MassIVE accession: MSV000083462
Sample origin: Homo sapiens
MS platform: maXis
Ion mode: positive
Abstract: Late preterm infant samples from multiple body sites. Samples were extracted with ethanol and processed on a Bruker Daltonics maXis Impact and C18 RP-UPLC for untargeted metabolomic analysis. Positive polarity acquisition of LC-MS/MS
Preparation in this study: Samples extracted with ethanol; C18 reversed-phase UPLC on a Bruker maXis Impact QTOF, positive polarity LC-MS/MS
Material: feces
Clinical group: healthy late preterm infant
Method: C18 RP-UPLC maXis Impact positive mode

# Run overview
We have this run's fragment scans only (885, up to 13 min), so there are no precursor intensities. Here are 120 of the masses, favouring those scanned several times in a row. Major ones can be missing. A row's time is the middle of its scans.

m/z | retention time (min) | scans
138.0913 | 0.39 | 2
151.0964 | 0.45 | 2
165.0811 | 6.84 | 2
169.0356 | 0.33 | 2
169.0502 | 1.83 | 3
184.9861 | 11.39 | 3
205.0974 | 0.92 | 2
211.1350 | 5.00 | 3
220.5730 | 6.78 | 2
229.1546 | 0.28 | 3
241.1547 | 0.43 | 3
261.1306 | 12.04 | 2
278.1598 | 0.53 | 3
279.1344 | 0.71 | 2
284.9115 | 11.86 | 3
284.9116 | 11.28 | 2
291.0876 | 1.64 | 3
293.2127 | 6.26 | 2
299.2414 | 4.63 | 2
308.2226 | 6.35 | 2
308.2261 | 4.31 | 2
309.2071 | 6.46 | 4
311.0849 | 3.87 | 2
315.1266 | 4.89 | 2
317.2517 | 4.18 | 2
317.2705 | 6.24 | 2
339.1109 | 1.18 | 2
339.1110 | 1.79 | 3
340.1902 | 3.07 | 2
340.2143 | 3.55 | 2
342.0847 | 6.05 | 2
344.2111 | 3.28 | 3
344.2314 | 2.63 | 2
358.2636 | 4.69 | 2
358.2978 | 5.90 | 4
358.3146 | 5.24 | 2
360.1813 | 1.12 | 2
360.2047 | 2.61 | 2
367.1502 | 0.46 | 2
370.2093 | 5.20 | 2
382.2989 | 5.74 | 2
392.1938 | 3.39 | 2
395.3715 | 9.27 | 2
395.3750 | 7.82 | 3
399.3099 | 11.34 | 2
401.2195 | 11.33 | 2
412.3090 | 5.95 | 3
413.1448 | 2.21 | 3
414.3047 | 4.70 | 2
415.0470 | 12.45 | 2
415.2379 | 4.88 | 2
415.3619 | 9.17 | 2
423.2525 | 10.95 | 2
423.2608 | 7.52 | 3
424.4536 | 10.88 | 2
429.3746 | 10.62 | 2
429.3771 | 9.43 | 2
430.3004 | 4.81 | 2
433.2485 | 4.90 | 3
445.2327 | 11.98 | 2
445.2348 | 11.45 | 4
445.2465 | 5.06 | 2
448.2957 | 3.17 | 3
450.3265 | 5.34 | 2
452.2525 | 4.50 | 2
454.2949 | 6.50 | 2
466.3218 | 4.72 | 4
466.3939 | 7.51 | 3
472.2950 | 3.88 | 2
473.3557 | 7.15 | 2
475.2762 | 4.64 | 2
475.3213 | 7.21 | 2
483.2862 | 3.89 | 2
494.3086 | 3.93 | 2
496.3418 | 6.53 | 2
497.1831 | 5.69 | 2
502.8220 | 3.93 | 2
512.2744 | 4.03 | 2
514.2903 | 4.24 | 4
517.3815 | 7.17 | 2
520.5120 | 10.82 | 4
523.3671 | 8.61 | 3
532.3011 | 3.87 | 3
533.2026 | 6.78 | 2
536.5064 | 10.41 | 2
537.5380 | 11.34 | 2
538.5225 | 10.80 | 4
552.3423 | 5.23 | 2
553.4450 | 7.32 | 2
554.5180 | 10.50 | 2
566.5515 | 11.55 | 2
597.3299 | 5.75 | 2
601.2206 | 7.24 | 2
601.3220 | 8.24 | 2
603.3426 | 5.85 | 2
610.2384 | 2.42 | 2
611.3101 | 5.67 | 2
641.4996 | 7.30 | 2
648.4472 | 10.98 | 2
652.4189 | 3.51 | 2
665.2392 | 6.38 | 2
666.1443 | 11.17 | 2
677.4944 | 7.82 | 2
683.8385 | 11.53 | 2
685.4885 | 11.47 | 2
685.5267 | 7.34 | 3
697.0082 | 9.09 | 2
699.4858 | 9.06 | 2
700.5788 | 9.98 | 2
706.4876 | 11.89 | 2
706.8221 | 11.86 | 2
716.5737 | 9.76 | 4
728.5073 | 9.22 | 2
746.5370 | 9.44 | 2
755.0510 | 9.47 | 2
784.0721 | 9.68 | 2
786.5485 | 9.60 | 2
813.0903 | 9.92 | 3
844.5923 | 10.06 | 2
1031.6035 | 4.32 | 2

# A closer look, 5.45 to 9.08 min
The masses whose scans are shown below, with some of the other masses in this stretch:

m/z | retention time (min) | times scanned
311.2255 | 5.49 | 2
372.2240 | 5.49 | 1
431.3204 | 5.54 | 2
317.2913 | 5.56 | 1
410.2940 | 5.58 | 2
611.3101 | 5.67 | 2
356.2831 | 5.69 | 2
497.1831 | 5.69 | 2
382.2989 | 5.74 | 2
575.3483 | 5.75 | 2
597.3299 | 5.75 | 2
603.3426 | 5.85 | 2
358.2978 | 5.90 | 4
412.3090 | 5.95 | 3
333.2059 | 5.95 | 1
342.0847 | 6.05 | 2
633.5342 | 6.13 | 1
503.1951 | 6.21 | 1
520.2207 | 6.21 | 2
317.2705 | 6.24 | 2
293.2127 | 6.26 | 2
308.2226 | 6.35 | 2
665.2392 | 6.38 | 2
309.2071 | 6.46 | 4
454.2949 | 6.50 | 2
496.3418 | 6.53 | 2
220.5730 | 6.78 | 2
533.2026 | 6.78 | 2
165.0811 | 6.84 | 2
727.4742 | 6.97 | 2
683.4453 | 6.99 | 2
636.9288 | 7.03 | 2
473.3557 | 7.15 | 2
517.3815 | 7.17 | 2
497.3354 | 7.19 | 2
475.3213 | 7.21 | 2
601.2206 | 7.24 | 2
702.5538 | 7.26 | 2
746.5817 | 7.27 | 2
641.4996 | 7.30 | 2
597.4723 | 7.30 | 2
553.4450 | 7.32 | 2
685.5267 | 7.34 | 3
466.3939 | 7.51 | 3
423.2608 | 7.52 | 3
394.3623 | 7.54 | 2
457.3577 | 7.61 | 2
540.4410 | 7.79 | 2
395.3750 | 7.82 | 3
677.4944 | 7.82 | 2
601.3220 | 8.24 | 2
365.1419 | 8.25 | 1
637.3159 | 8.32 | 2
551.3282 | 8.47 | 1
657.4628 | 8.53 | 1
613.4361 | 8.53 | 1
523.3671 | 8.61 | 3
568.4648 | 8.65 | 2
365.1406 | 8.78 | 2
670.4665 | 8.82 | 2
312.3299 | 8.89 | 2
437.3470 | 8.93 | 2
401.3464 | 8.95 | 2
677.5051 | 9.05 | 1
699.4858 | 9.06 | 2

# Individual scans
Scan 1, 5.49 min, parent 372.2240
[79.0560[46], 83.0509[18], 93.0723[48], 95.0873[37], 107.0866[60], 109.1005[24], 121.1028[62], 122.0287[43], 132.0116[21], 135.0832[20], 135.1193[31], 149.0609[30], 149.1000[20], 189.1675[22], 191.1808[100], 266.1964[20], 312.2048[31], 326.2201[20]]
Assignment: Best ion formula, uncertain: C19H34NO4S+. This scan alone may not settle the call. Confidence 0.72.
Fragment ions: m/z 79.0560 C6H7+ | m/z 83.0509 C5H7O+ | m/z 95.0873 C7H11+ | m/z 107.0866 C8H11+ | m/z 109.1005 C8H13+ | m/z 121.1028 C9H13+ | m/z 122.0287 C3H8NO2S+ | m/z 132.0116 C4H6NO2S+ | m/z 135.0832 C6H15OS+ | m/z 135.1193 C10H15+ | m/z 149.0609 C9H9O2+ | m/z 149.1000 C7H17OS+ | m/z 189.1675 C11H25S+ | m/z 191.1808 C14H23+ | m/z 266.1964 C16H28NS+ | m/z 326.2201 C18H32NO2S+ (loss of CH2O2)

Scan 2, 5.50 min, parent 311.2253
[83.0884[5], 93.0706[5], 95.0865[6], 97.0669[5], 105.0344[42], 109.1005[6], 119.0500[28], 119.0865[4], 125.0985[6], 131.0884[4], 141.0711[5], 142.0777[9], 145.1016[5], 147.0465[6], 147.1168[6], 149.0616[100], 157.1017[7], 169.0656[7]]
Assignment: Ion formula C18H31O4+; adduct and structure open. Confidence 0.99.
Fragment ions: m/z 93.0706 C7H9+ | m/z 95.0865 C7H11+ | m/z 97.0669 C6H9O+ | m/z 105.0344 C7H5O+ | m/z 109.1005 C8H13+ | m/z 119.0500 C8H7O+ | m/z 119.0865 C9H11+ | m/z 125.0985 C8H13O+ | m/z 141.0711 C11H9+ | m/z 145.1016 C11H13+ | m/z 147.0465 C9H7O2+ | m/z 147.1168 C11H15+ | m/z 149.0616 C9H9O2+ | m/z 157.1017 C12H13+

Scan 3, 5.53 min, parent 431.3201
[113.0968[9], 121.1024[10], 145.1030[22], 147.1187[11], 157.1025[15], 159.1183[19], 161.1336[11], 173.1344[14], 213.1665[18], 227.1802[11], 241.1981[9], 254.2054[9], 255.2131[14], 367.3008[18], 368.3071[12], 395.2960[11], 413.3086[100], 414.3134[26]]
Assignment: Level 3: related to the [M+H-2H2O]+ ion of trihydroxycholestanoic acid, CC(CCCC(C)C1CCC2C3C(O)CC4CC(O)CCC4(C)C3CC(O)C12C)C(=O)O, with +O (+15.9949 Da). 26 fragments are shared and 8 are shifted. Ion formula C27H43O4+. Likely change: an extra oxygen (hydroxylated or oxidized form). Treat the relationship as a lead only.
Fragment ions: m/z 121.1024 C9H13+ | m/z 145.1030 C11H13+ | m/z 147.1187 C11H15+ | m/z 157.1025 C12H13+ | m/z 159.1183 C12H15+ | m/z 161.1336 C12H17+ | m/z 173.1344 C13H17+ | m/z 213.1665 C16H21+ | m/z 227.1802 C17H23+ | m/z 241.1981 C18H25+ | m/z 255.2131 C19H27+ | m/z 395.2960 C27H39O2+ (loss of 2 H2O) | m/z 413.3086 C27H41O3+ (loss of H2O)

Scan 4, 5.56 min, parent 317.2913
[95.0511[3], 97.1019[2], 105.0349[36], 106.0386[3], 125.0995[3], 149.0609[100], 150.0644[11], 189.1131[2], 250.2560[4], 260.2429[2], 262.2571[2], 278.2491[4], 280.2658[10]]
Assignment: Best ion formula, uncertain: C18H38NO3+. What was isolated is the M+1 isotope of that ion.

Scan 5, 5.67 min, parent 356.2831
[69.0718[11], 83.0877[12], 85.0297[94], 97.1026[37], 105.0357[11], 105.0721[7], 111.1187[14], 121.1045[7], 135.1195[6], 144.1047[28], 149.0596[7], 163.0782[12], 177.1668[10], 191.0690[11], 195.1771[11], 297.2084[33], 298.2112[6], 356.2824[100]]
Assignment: [M+H]+ of CAR 13:1, C20H37NO4 (rule-based lipid annotation). Double-bond position and branching are not determined.
Fragment ions: m/z 69.0718 C5H9+ | m/z 83.0877 C6H11+ | m/z 85.0297 C4H5O2+ | m/z 97.1026 C7H13+ | m/z 105.0357 C7H5O+ | m/z 105.0721 C8H9+ | m/z 111.1187 C8H15+ | m/z 149.0596 C9H9O2+ | m/z 163.0782 C10H11O2+ | m/z 177.1668 C13H21+ | m/z 195.1771 C13H23O+ | m/z 297.2084 C17H29O4+ (loss of C3H9N) | m/z 356.2824 C20H38NO4+ (precursor)

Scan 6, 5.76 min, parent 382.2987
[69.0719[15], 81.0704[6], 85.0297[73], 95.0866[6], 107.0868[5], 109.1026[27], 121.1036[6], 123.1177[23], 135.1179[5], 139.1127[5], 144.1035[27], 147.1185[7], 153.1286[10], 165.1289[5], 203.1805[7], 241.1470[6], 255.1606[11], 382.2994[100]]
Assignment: Lipid: CAR 15:2 (C22H39NO4, [M+H]+). The chain is known only by its carbons and double bonds.
Fragment ions: m/z 69.0719 C5H9+ | m/z 81.0704 C6H9+ | m/z 85.0297 C4H5O2+ | m/z 95.0866 C7H11+ | m/z 107.0868 C8H11+ | m/z 109.1026 C8H13+ | m/z 121.1036 C9H13+ | m/z 123.1177 C9H15+ | m/z 135.1179 C10H15+ | m/z 139.1127 C9H15O+ | m/z 144.1035 C7H14NO2+ | m/z 147.1185 C11H15+ | m/z 153.1286 C10H17O+ | m/z 165.1289 C11H17O+ | m/z 203.1805 C15H23+ | m/z 241.1470 C13H21O4+ | m/z 255.1606 C14H23O4+ | m/z 382.2994 C22H40NO4+ (precursor)

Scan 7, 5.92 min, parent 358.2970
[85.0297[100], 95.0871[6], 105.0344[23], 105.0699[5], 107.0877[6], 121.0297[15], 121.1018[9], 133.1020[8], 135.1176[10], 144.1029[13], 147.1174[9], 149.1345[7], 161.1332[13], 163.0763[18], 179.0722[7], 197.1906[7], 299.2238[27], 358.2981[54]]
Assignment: Fragments are those of a acylcarnitine. Mass fits CAR 13:0, C20H39NO4, as [M+H]+. The spectrum gives chain length, not branching or attachment site.
Fragment ions: m/z 85.0297 C4H5O2+ | m/z 95.0871 C7H11+ | m/z 105.0344 C7H5O+ | m/z 105.0699 C8H9+ | m/z 107.0877 C8H11+ | m/z 121.0297 C7H5O2+ | m/z 121.1018 C9H13+ | m/z 133.1020 C10H13+ | m/z 135.1176 C10H15+ | m/z 144.1029 C7H14NO2+ | m/z 147.1174 C11H15+ | m/z 149.1345 C11H17+ | m/z 161.1332 C12H17+ | m/z 163.0763 C10H11O2+ | m/z 197.1906 C13H25O+ | m/z 299.2238 C17H31O4+ (loss of C3H9N) | m/z 358.2981 C20H40NO4+ (precursor)

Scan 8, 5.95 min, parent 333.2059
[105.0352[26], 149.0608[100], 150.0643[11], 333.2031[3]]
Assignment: Ion formula C18H30NaO4+; adduct and structure open. Another ion of the same compound would help confirm this. Confidence 0.95.
Fragment ions: m/z 105.0352 C7H5O+ | m/z 149.0608 C9H9O2+ | m/z 333.2031 C18H30NaO4+ (precursor)

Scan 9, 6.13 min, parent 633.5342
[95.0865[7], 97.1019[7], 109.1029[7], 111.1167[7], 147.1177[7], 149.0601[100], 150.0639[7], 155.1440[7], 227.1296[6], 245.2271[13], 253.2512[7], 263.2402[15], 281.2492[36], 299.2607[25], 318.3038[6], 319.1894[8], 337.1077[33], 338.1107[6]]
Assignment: Ion formula C36H73O8+; adduct and structure open. Confidence 0.99. Likely class: Fatty Acyls.
Fragment ions: m/z 95.0865 C7H11+ | m/z 97.1019 C7H13+ | m/z 109.1029 C8H13+ | m/z 111.1167 C8H15+ | m/z 147.1177 C11H15+ | m/z 149.0601 C9H9O2+ | m/z 155.1440 C10H19O+ | m/z 227.1296 C12H19O4+ | m/z 245.2271 C18H29+ | m/z 253.2512 C17H33O+ | m/z 263.2402 C18H31O+ | m/z 281.2492 C18H33O2+ | m/z 299.2607 C18H35O3+

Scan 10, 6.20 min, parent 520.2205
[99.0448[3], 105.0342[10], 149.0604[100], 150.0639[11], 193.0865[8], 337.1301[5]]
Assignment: Ion C26H34NO10+, likely [M+NH4]+ of C26H30O10; structure open. Confidence 0.97. Likely class: Benzene and substituted derivatives.
Possible structures for C26H30O10 [M+NH4]+ (probability): O=C(CCC(=O)OCCOCCOC(=O)c1ccccc1)OCCOCCOC(=O)c1ccccc1 (in silico), p=0.23 | none of these, p=0.77
Fragment ions: m/z 105.0342 C7H5O+ | m/z 149.0604 C9H9O2+ | m/z 193.0865 C11H13O3+ | m/z 337.1301 C17H21O7+

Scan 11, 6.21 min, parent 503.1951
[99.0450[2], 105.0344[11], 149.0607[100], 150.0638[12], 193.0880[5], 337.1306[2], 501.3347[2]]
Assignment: Elutes with scan 10, and together they fit one molecule, C26H30O10, as [M+NH4]+ there and [M+H]+ here. The ion is then C26H31O10+.
Fragment ions: m/z 105.0344 C7H5O+ | m/z 149.0607 C9H9O2+ | m/z 193.0880 C11H13O3+

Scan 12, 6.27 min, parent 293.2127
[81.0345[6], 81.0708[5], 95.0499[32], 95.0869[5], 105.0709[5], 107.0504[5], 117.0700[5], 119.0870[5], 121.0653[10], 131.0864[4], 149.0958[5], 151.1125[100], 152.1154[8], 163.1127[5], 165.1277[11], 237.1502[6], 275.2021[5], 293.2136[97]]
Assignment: Ion formula C18H29O3+; adduct and structure open. Confidence 1.00.
Fragment ions: m/z 81.0345 C5H5O+ | m/z 81.0708 C6H9+ | m/z 95.0499 C6H7O+ | m/z 95.0869 C7H11+ | m/z 105.0709 C8H9+ | m/z 107.0504 C7H7O+ | m/z 117.0700 C9H9+ | m/z 119.0870 C9H11+ | m/z 121.0653 C8H9O+ | m/z 131.0864 C10H11+ | m/z 149.0958 C10H13O+ | m/z 151.1125 C10H15O+ | m/z 163.1127 C11H15O+ | m/z 165.1277 C11H17O+ | m/z 237.1502 C14H21O3+ (loss of C4H8) | m/z 275.2021 C18H27O2+ (loss of H2O) | m/z 293.2136 C18H29O3+ (precursor)

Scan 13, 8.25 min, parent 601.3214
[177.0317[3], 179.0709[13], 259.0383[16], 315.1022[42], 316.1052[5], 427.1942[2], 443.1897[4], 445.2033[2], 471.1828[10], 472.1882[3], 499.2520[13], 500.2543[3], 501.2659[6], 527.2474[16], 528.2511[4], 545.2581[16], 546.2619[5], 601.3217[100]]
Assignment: Best ion formula, uncertain: C28H51NaO10P+. This scan alone may not settle the call.

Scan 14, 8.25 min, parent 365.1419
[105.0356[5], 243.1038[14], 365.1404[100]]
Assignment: Ion C20H22NaO5+, likely [M+Na]+ of C20H22O5; structure open. This scan alone may not settle the call. Confidence 0.70.
Fragment ions: m/z 105.0356 C7H5O+ | m/z 243.1038 C15H15O3+ | m/z 365.1404 C20H22NaO5+ (precursor)

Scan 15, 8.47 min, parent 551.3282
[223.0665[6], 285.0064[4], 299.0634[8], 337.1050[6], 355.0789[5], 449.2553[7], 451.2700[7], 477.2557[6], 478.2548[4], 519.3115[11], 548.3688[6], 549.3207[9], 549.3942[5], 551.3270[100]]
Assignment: Best ion formula, uncertain: C33H44FN2O4+. This scan alone may not settle the call.

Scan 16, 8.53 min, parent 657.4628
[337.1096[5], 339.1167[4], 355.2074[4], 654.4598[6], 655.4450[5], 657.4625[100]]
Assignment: Best ion formula, uncertain: C34H66NaO10+. This scan alone may not settle the call.

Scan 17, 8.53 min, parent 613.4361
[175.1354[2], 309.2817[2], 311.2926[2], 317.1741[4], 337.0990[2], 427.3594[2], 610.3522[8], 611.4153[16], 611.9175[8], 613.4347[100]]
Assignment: Best ion formula, uncertain: C32H62NaO9+. Another ion of the same compound would help confirm this.

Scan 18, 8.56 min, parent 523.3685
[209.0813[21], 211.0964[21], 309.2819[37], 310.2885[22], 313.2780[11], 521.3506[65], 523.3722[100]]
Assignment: Tentative formulas, best first: C30H51O7+, score 0.31. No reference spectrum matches.

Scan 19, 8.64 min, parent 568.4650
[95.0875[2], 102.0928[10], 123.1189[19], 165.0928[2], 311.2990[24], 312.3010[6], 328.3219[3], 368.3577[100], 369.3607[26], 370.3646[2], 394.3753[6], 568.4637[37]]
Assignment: Ion C33H62NO6+, likely [M+H]+ of C33H61NO6; structure open. Confidence 0.88.
Possible structures for C33H61NO6 [M+H]+ (probability): CCCCCCCCCCCCCCCCCC(=O)OCCN1C(C)(C)CC(OC(=O)CCC(=O)O)CC1(C)C (in silico), p=0.22 | none of these, p=0.78
Fragment ions: m/z 102.0928 C5H12NO+ | m/z 123.1189 C9H15+ | m/z 311.2990 C20H39O2+ | m/z 368.3577 C23H46NO2+ | m/z 568.4637 C33H62NO6+ (precursor)

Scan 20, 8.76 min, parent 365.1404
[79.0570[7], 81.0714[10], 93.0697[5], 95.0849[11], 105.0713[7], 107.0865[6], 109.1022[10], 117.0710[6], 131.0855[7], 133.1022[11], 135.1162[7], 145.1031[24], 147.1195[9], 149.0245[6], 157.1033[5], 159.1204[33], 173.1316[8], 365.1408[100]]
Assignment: Best ion formula, uncertain: C22H21O5+. Confidence 0.64.
Fragment ions: m/z 81.0714 C6H9+ | m/z 93.0697 C7H9+ | m/z 95.0849 C7H11+ | m/z 105.0713 C8H9+ | m/z 107.0865 C8H11+ | m/z 109.1022 C8H13+ | m/z 117.0710 C9H9+ | m/z 131.0855 C10H11+ | m/z 133.1022 C10H13+ | m/z 135.1162 C10H15+ | m/z 145.1031 C11H13+ | m/z 149.0245 C8H5O3+ | m/z 157.1033 C12H13+ | m/z 365.1408 C22H21O5+ (precursor)

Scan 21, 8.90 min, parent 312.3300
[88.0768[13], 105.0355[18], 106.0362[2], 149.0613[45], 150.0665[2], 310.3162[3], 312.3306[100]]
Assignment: Ion formula C20H42NO+; adduct and structure open. This scan alone may not settle the call.

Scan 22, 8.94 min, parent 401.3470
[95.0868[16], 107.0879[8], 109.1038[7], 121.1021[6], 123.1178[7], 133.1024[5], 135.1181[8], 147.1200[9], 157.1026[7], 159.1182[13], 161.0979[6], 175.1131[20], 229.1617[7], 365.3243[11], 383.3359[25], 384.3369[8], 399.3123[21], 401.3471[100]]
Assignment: Ion C27H45O2+, likely [M+H]+ of C27H44O2; structure open. Confidence 0.91. Likely class: Steroids and steroid derivatives. This scan alone may not settle the call.
Possible structures for C27H44O2 [M+H]+ (probability): 7-Oxocholesterol, CC(C)CCCC(C)C1CCC2C3C(=O)C=C4CC(O)CCC4(C)C3CCC12C, p=0.44 | CC(C)CCCC(C)C1CCC2C3C(=O)C=C4CCCC(O)C4(C)C3CCC12C, p=0.05 | CCCCCCCCC1CCC2C3C(=O)C=C4CC(O)CCC4(C)C3CCC12C, p=0.05 | Colestolone, CC(C)CCCC(C)C1CC(=O)C2=C3CCC4CC(O)CCC4(C)C3CCC21C, p=0.04 | none of these, p=0.42
Fragment ions: m/z 95.0868 C7H11+ | m/z 107.0879 C8H11+ | m/z 121.1021 C9H13+ | m/z 123.1178 C9H15+ | m/z 133.1024 C10H13+ | m/z 135.1181 C10H15+ | m/z 157.1026 C12H13+ | m/z 159.1182 C12H15+ | m/z 161.0979 C11H13O+ | m/z 175.1131 C12H15O+ | m/z 229.1617 C16H21O+ | m/z 365.3243 C27H41+ (loss of 2 H2O) | m/z 383.3359 C27H43O+ (loss of H2O) | m/z 401.3471 C27H45O2+ (precursor)

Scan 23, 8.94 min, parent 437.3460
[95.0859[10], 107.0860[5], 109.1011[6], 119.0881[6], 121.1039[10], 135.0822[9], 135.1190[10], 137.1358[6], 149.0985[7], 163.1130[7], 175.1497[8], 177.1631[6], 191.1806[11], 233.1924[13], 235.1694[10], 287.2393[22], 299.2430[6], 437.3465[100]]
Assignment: Best ion formula, uncertain: C30H45O2+. Confidence 0.79.
Fragment ions: m/z 95.0859 C7H11+ | m/z 107.0860 C8H11+ | m/z 109.1011 C8H13+ | m/z 135.0822 C9H11O+ | m/z 135.1190 C10H15+ | m/z 149.0985 C10H13O+ | m/z 163.1130 C11H15O+ | m/z 175.1497 C13H19+ | m/z 177.1631 C13H21+ | m/z 191.1806 C14H23+ | m/z 233.1924 C16H25O+ | m/z 235.1694 C15H23O2+ | m/z 287.2393 C20H31O+ | m/z 437.3465 C30H45O2+ (precursor)

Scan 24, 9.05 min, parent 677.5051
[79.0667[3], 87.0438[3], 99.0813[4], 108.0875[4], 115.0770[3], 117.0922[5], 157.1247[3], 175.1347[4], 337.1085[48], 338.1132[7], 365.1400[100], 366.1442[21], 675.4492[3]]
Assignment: Best ion formula, uncertain: C37H70N2NaO7+. This scan alone may not settle the call.

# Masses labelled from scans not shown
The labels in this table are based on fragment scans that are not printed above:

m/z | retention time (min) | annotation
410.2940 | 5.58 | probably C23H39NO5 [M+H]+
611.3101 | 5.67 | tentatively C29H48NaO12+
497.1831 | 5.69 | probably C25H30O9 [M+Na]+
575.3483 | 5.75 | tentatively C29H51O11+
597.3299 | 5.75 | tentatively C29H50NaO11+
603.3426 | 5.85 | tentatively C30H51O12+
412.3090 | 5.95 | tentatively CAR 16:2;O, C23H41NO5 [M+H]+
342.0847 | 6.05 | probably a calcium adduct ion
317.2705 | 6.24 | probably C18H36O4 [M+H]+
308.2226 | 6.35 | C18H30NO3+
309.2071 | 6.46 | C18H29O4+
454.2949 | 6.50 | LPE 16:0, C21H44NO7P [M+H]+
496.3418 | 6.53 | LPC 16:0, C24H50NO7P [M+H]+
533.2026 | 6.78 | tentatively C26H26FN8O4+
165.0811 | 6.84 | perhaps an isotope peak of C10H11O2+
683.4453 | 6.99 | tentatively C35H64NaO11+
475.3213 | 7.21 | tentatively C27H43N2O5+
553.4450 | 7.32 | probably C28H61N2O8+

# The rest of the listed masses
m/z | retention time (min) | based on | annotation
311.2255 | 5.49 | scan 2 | C18H31O4+
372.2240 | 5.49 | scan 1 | tentatively C19H34NO4S+
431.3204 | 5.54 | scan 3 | C27H43O4+
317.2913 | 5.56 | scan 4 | perhaps an isotope peak of C18H38NO3+
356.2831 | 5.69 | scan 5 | CAR 13:1, C20H37NO4 [M+H]+
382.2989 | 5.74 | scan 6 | CAR 15:2, C22H39NO4 [M+H]+
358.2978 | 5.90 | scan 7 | CAR 13:0, C20H39NO4 [M+H]+
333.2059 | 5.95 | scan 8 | probably C18H30NaO4+
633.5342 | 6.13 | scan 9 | C36H73O8+
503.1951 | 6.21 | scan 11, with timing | probably [M+H]+ of the molecule that gives 520.2207 (C26H30O10)
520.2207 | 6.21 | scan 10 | probably C26H30O10 [M+NH4]+
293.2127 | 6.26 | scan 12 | C18H29O3+
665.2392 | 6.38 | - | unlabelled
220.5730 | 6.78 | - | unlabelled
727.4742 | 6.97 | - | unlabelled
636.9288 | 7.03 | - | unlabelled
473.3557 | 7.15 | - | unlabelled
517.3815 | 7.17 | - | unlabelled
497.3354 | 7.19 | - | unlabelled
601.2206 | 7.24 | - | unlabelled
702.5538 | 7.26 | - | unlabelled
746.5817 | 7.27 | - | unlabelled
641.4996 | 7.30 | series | probably an ethoxylated polymer, in a series 44.026 Da apart in neutral mass
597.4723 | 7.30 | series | probably an ethoxylated polymer, in a series 44.026 Da apart in neutral mass
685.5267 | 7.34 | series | probably an ethoxylated polymer, in a series 44.026 Da apart in neutral mass
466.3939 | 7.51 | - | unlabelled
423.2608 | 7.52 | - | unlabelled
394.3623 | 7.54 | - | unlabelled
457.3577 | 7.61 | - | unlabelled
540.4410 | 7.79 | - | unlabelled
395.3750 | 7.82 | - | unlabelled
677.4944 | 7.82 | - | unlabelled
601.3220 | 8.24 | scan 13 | tentatively C28H51NaO10P+
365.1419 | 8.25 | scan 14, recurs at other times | probably C20H22O5 [M+Na]+ (perhaps background, or a peak's tail)
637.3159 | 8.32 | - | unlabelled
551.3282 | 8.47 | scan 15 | tentatively C33H44FN2O4+
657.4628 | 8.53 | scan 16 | tentatively C34H66NaO10+
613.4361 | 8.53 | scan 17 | tentatively C32H62NaO9+
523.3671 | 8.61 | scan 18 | unlabelled
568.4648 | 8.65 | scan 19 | probably C33H61NO6 [M+H]+
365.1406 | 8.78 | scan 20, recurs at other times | tentatively C22H21O5+ (perhaps background, or a peak's tail)
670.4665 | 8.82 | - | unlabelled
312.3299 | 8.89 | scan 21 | probably C20H42NO+
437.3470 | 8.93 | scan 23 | tentatively C30H45O2+
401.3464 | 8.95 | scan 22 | probably C27H44O2 [M+H]+
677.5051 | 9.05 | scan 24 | tentatively C37H70N2NaO7+
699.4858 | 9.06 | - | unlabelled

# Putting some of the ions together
- At 6.21 min, 2 masses probably come from one molecule, C26H30O10: 520.2207 [M+NH4]+ and 503.1951 [M+H]+.